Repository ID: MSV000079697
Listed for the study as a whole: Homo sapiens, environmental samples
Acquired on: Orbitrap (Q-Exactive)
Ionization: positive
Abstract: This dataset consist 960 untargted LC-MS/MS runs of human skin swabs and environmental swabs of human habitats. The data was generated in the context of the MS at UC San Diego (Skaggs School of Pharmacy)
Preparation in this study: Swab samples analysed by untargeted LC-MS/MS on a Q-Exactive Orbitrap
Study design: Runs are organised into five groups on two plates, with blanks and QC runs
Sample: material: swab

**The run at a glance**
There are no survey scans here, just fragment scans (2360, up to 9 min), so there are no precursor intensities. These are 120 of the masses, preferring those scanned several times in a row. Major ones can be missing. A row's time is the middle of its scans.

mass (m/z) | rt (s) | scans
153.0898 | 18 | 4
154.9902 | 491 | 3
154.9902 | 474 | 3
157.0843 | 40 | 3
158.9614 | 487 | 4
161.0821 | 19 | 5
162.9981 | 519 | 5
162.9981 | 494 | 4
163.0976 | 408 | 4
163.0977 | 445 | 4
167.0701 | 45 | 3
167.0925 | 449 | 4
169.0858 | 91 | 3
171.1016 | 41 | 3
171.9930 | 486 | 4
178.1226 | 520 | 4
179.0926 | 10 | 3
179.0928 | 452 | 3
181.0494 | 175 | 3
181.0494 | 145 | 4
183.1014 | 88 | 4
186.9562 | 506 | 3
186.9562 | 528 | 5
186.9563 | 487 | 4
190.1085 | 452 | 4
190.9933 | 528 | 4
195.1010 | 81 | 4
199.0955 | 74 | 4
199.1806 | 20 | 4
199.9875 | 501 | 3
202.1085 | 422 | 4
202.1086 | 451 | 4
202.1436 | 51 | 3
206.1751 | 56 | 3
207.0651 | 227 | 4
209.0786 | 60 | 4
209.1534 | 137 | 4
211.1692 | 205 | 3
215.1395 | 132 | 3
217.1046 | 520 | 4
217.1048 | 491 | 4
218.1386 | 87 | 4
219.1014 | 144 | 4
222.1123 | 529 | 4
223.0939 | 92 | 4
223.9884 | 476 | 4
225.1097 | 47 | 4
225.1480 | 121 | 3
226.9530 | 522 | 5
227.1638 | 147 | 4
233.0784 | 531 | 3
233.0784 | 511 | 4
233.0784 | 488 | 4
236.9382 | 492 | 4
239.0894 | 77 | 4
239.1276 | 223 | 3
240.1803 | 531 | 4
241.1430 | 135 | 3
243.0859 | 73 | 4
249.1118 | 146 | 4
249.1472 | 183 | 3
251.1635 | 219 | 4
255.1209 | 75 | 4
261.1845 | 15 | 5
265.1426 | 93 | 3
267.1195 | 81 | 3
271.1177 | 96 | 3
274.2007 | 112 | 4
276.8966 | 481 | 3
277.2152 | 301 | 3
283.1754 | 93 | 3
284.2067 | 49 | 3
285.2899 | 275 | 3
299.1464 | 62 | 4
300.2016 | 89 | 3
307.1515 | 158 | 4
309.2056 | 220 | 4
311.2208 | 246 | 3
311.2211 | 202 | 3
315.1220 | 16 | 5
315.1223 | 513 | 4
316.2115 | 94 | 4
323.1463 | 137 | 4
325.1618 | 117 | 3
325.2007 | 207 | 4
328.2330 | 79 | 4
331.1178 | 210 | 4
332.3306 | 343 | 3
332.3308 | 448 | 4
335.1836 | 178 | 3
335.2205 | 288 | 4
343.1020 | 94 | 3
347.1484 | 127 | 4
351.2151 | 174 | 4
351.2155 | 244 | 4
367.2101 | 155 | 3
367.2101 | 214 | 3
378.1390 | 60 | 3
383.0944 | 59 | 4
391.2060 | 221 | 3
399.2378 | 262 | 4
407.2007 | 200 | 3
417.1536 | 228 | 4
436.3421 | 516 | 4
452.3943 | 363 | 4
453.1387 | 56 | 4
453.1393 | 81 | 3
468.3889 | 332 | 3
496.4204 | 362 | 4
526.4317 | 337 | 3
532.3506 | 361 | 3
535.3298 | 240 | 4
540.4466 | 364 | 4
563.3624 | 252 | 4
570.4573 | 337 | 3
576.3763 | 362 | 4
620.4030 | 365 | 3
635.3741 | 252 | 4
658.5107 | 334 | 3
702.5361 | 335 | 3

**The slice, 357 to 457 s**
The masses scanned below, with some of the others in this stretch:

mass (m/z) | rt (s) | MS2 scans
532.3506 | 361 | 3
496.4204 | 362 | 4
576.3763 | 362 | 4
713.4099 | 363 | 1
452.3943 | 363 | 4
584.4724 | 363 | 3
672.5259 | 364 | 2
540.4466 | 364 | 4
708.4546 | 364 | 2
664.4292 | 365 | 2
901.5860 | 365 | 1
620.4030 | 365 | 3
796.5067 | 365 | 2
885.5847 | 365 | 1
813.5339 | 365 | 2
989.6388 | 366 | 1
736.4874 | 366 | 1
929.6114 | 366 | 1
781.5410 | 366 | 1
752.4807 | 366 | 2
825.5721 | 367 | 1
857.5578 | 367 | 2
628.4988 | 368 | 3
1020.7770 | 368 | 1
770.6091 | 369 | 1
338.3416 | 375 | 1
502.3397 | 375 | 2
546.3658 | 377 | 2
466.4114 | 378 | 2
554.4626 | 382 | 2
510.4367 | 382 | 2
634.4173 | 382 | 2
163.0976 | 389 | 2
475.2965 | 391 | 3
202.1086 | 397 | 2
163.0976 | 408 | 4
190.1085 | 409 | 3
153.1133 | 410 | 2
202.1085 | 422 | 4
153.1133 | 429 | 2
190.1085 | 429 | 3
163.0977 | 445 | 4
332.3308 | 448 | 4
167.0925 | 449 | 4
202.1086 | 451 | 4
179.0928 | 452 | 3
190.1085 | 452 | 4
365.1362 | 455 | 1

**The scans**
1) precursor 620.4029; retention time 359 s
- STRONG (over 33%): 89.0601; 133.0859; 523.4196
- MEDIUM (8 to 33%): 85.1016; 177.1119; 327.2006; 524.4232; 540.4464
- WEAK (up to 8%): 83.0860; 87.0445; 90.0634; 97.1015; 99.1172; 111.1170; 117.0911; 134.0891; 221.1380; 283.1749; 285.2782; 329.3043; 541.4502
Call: [M+NH4]+ of C28H58O11S; probably CCCCCCCCCCCCCCOCCOCCOCCOCCOCCOCCOCCOS(=O)(=O)O or a near isomer. Estimated probability 0.72.
Peaks:
- 85.1016 C6H13+
- 89.0601 C4H9O2+
- 97.1015 C7H13+
- 117.0911 C6H13O2+
- 133.0859 C6H13O3+
- 177.1119 C8H17O4+
- 285.2782 C18H37O2+
- 327.2006 C14H31O8+
- 329.3043 C20H41O3+
- 523.4196 C28H59O8+ (H3NO3S lost)

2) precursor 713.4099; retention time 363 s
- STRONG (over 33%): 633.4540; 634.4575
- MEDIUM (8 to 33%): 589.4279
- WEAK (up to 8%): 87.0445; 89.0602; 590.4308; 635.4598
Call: [M+Na]+ of C32H66O13S; a weak lead is CCCCCCCCCCCCCCOCCOCCOCCOCCOCCOCCOCCOCCOCCOS(=O)(=O)O or something close to it. Estimated probability 0.68.
Peaks:
- 589.4279 C30H62NaO9+
- 633.4540 C32H66NaO10+ (SO3 lost)

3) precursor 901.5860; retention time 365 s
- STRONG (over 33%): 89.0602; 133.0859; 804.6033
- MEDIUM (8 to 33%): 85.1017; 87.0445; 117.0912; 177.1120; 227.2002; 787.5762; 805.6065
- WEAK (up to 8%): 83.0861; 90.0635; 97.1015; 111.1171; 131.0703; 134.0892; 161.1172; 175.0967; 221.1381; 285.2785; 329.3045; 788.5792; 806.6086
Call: Low-mass fragments fit 133.0859 C6H13O3+, 117.0912 C6H13O2+, 89.0602 C4H9O2+, 87.0445 C4H7O2+, 85.1017 C6H13+. No formula scored well. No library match.

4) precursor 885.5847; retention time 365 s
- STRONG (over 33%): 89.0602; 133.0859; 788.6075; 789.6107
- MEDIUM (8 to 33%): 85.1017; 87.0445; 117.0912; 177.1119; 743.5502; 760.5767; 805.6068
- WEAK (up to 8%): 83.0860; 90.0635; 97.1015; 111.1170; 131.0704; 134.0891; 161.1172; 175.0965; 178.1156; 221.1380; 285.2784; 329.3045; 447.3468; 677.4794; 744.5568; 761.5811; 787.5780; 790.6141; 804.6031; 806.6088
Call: Low-mass fragments fit 133.0859 C6H13O3+, 117.0912 C6H13O2+, 97.1015 C7H13+, 89.0602 C4H9O2+, 87.0445 C4H7O2+, 85.1017 C6H13+. No formula scored well. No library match.

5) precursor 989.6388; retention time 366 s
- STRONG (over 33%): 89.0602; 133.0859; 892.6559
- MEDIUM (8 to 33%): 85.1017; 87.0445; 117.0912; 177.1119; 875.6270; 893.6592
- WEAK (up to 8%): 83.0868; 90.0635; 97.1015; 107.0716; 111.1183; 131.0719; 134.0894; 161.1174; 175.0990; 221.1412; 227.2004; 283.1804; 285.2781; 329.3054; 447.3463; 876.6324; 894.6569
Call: Low-mass fragments fit 133.0859 C6H13O3+, 117.0912 C6H13O2+, 97.1015 C7H13+, 89.0602 C4H9O2+, 87.0445 C4H7O2+, 85.1017 C6H13+. No formula scored well. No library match.

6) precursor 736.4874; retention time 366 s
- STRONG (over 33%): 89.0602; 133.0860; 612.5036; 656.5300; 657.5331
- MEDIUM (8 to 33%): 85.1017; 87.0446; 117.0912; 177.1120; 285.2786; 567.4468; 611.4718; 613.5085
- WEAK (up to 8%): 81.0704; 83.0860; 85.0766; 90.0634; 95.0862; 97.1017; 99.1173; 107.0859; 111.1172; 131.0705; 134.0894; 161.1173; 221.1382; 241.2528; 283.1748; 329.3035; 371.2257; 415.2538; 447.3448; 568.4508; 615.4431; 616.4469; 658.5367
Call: Neutral losses: SO3 to 656.5300. Low-mass fragments fit 133.0860 C6H13O3+, 117.0912 C6H13O2+, 97.1017 C7H13+, 89.0602 C4H9O2+, 87.0446 C4H7O2+, 85.1017 C6H13+. No formula scored well. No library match.

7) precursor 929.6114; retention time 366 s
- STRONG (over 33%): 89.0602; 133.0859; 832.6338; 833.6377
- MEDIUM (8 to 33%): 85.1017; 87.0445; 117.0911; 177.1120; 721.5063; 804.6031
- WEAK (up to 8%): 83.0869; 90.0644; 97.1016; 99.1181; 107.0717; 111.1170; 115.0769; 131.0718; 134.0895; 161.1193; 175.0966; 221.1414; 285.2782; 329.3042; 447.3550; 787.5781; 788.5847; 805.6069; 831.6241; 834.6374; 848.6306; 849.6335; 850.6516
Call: Low-mass fragments fit 133.0859 C6H13O3+, 117.0911 C6H13O2+, 97.1016 C7H13+, 89.0602 C4H9O2+, 87.0445 C4H7O2+, 85.1017 C6H13+. No formula scored well. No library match.

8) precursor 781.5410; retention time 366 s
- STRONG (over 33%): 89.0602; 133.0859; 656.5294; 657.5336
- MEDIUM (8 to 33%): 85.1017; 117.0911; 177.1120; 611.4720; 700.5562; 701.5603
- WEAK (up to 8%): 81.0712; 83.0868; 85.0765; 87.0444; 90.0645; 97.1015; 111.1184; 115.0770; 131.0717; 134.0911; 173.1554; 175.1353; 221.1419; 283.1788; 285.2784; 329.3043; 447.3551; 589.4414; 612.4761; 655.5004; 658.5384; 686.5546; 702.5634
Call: Low-mass fragments fit 133.0859 C6H13O3+, 117.0911 C6H13O2+, 89.0602 C4H9O2+, 87.0444 C4H7O2+, 85.1017 C6H13+. No formula scored well. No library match.

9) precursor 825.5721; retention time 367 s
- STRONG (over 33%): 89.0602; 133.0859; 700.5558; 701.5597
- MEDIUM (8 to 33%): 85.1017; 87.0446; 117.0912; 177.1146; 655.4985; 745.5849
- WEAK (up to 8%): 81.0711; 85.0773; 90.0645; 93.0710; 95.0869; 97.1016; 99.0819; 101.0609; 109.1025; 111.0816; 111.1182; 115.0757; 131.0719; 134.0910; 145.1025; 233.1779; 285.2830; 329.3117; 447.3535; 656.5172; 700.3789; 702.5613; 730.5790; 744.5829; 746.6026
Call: Low-mass fragments fit 133.0859 C6H13O3+, 117.0912 C6H13O2+, 89.0602 C4H9O2+, 87.0446 C4H7O2+, 85.1017 C6H13+. No formula scored well. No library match.

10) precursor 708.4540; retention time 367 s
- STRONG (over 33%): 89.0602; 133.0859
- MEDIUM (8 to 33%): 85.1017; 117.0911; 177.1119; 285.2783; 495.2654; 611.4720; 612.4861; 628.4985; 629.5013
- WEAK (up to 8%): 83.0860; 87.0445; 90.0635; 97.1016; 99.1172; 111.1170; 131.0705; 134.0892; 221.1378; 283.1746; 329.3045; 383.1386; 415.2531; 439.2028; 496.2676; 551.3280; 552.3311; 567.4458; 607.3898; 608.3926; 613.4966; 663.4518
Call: Elutes with scan 2, and together they fit one molecule, C32H66O13S, as [M+Na]+ there and [M+NH4]+ here. So this ion is probably C32H70NO13S+.
Peaks:
- 85.1017 C6H13+
- 87.0445 C4H7O2+
- 89.0602 C4H9O2+
- 97.1016 C7H13+
- 117.0911 C6H13O2+
- 133.0859 C6H13O3+
- 177.1119 C8H17O4+
- 221.1378 C10H21O5+
- 285.2783 C18H37O2+
- 329.3045 C20H41O3+
- 415.2531 C18H39O10+
- 607.3898 C31H59O9S+
- 611.4720 C32H67O10+ (H3NO3S lost)
Ranked candidates for C32H66O13S [M+NH4]+:
- CCCCCCCCCCCCCCOCCOCCOCCOCCOCCOCCOCCOCCOCCOS(=O)(=O)O, p=0.50
- other, p=0.50

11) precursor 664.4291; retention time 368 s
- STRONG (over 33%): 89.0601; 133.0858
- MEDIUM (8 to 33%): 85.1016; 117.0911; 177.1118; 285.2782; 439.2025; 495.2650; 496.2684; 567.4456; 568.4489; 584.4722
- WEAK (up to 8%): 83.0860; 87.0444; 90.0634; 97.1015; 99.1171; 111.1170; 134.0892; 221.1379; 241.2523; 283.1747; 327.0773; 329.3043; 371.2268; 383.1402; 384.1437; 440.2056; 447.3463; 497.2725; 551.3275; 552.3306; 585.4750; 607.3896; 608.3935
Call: C30H66NO12S+; most likely C30H62O12S as [M+NH4]+. No structure assigned. Estimated probability 0.90.
Peaks:
- 83.0860 C6H11+
- 85.1016 C6H13+
- 87.0444 C4H7O2+
- 89.0601 C4H9O2+
- 97.1015 C7H13+
- 117.0911 C6H13O2+
- 133.0858 C6H13O3+
- 177.1118 C8H17O4+
- 285.2782 C18H37O2+
- 329.3043 C20H41O3+
- 371.2268 C16H35O9+
- 567.4456 C30H63O9+ (H3NO3S lost)
Ranked candidates for C30H62O12S [M+NH4]+:
- CCCCCCCCCCCCCCOCCOCCOCCOCCOCCOCCOCCOCCOS(=O)(=O)O, p=0.50
- other, p=0.50

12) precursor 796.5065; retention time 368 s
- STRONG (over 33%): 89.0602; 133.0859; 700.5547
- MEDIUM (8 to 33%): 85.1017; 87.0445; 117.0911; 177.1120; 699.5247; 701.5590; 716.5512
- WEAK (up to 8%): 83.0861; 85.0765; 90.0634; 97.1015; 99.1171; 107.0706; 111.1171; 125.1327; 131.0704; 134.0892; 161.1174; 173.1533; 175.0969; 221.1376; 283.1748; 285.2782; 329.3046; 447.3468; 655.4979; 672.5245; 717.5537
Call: [M+NH4]+ of C36H74O15S; a weak lead is CCCCCCCCCCCCCCOCCOCCOCCOCCOCCOCCOCCOCCOCCOCCOCCOS(=O)(=O)O or something close to it. Estimated probability 0.55.
Peaks:
- 85.1017 C6H13+
- 87.0445 C4H7O2+
- 89.0602 C4H9O2+
- 97.1015 C7H13+
- 117.0911 C6H13O2+
- 133.0859 C6H13O3+
- 177.1120 C8H17O4+
- 285.2782 C18H37O2+
- 329.3046 C20H41O3+
- 655.4979 C34H71O11+
- 699.5247 C36H75O12+ (H3NO3S lost)

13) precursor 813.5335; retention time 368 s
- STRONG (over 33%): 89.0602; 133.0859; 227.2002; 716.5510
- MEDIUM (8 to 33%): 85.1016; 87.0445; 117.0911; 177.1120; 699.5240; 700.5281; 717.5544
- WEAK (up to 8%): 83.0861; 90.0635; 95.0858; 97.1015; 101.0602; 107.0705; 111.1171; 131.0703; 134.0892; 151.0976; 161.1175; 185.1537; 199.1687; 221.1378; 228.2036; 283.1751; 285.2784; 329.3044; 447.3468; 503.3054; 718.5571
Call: Low-mass fragments fit 133.0859 C6H13O3+, 117.0911 C6H13O2+, 97.1015 C7H13+, 89.0602 C4H9O2+, 87.0445 C4H7O2+, 85.1016 C6H13+. No formula scored well. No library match.

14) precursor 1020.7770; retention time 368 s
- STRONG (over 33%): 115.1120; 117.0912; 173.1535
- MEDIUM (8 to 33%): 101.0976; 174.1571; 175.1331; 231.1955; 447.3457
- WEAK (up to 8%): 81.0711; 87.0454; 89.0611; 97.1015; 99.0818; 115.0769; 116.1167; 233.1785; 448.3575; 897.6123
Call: Tentative composition C52H110NO17+. Estimated probability 0.64.
Peaks:
- 97.1015 C7H13+
- 115.1120 C7H15O+
- 117.0912 C6H13O2+
- 173.1535 C10H21O2+
- 175.1331 C9H19O3+
- 231.1955 C13H27O3+
- 447.3457 C28H47O4+
Ranked candidates for C52H106O17 [M+NH4]+:
- CCCCOCC(C)OCC(C)OCC(C)OCC(C)OCC(C)OCC(C)OCC(C)OCC(C)OCC(C)OCC(C)OCC(C)OCC(C)OCC(C)OCC(C)OCC(C)OCC(C)O, p=0.48
- other, p=0.52

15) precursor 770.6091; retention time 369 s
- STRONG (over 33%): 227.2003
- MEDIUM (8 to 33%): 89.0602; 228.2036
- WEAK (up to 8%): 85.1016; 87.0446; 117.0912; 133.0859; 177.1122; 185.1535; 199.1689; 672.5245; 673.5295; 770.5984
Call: Low-mass fragments fit 133.0859 C6H13O3+, 89.0602 C4H9O2+. No formula scored well. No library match.

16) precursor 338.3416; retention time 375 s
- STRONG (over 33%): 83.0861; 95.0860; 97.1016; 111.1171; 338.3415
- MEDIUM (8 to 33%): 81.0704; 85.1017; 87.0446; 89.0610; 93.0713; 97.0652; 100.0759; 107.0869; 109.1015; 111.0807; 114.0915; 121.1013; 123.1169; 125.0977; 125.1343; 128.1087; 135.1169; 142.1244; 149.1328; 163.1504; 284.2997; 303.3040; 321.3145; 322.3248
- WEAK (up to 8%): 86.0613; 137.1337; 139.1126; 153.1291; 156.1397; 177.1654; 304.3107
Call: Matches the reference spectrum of FA 22:1 amide: C22H43NO, ion [M+H]+.
Peaks:
- 81.0704 C6H9+
- 83.0861 C6H11+
- 85.1017 C6H13+
- 95.0860 C7H11+
- 97.0652 C6H9O+
- 97.1016 C7H13+
- 100.0759 C5H10NO+
- 109.1015 C8H13+
- 111.0807 C7H11O+
- 111.1171 C8H15+
- 114.0915 C6H12NO+
- 121.1013 C9H13+
- 123.1169 C9H15+
- 135.1169 C10H15+
- 139.1126 C9H15O+
- 149.1328 C11H17+
- 303.3040 C22H39+ (H2O + NH3 lost)
- 321.3145 C22H41O+ (NH3 lost)
- 338.3415 C22H44NO+ (precursor)

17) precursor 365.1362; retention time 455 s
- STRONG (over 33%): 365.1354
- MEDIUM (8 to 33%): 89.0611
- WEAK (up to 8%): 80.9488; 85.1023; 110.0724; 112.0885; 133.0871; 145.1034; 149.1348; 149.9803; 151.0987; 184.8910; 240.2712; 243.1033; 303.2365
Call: Tentative composition C20H22NaO5+. This scan alone may not settle the call.

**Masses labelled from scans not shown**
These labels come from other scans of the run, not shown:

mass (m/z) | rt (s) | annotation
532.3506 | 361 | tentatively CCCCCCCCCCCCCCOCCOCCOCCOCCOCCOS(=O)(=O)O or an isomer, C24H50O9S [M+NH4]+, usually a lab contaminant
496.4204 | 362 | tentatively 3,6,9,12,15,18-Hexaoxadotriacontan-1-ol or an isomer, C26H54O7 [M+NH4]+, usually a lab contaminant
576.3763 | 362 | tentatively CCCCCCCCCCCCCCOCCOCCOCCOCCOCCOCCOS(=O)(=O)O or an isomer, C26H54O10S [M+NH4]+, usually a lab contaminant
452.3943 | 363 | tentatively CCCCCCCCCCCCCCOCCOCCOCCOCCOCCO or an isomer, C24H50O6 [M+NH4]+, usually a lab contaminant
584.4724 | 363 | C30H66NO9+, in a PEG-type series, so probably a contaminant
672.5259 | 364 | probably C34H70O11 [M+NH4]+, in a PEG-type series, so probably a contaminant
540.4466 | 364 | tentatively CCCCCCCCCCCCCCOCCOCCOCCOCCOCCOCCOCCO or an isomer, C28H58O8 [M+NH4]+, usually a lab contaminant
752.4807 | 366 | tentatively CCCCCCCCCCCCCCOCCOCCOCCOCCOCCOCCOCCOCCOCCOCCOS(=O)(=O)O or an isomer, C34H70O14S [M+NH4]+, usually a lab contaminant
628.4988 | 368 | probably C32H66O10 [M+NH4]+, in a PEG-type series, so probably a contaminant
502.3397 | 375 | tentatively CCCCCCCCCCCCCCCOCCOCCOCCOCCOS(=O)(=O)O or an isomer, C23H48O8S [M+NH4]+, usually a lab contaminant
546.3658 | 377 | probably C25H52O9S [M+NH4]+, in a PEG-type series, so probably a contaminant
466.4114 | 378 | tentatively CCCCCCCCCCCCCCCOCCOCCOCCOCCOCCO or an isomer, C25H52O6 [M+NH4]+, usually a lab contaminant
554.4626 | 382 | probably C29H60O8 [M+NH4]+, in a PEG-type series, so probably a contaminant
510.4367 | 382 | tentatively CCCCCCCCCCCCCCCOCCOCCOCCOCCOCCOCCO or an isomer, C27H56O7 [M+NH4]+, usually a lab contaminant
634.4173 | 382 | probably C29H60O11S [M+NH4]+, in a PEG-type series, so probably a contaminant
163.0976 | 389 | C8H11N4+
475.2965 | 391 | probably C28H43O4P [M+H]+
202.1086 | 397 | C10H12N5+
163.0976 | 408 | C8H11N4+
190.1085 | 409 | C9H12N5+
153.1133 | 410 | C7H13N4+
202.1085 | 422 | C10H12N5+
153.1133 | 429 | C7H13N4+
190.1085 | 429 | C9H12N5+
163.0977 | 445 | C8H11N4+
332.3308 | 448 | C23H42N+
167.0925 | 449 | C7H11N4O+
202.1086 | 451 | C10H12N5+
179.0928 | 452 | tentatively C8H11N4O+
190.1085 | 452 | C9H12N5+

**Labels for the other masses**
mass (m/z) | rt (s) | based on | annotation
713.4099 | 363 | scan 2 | tentatively CCCCCCCCCCCCCCOCCOCCOCCOCCOCCOCCOCCOCCOCCOS(=O)(=O)O or an isomer, C32H66O13S [M+Na]+, usually a lab contaminant
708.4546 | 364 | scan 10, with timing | probably [M+NH4]+ of the molecule that gives 713.4099 (C32H66O13S), usually a lab contaminant
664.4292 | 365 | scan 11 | probably C30H62O12S [M+NH4]+, in a PEG-type series, so probably a contaminant
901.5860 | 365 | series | likely an ethoxylated polymer, one of a series 44.026 Da apart in neutral mass
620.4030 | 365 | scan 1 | likely CCCCCCCCCCCCCCOCCOCCOCCOCCOCCOCCOCCOS(=O)(=O)O or an isomer, C28H58O11S [M+NH4]+, usually a lab contaminant
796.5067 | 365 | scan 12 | tentatively CCCCCCCCCCCCCCOCCOCCOCCOCCOCCOCCOCCOCCOCCOCCOCCOS(=O)(=O)O or an isomer, C36H74O15S [M+NH4]+, usually a lab contaminant
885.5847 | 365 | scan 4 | unassigned
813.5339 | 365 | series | likely an ethoxylated polymer, one of a series 44.026 Da apart in neutral mass
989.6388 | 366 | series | likely an ethoxylated polymer, one of a series 44.026 Da apart in neutral mass
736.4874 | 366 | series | likely an ethoxylated polymer, one of a series 44.026 Da apart in neutral mass
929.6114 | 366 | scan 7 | unassigned
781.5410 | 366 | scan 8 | unassigned
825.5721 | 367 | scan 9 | unassigned
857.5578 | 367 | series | likely an ethoxylated polymer, one of a series 44.026 Da apart in neutral mass
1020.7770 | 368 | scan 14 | tentatively C52H110NO17+
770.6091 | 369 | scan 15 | unassigned
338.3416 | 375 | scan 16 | putatively FA 22:1 amide, C22H43NO [M+H]+, usually a lab contaminant
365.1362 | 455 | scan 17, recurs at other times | tentatively C20H22NaO5+ (perhaps background, or a peak's tail)

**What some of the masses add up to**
- At 363 s, 2 masses probably come from one molecule, tentatively CCCCCCCCCCCCCCOCCOCCOCCOCCOCCOCCOCCOCCOCCOS(=O)(=O)O or an isomer (C32H66O13S), usually a lab contaminant: 713.4099 [M+Na]+ and 708.4546 [M+NH4]+.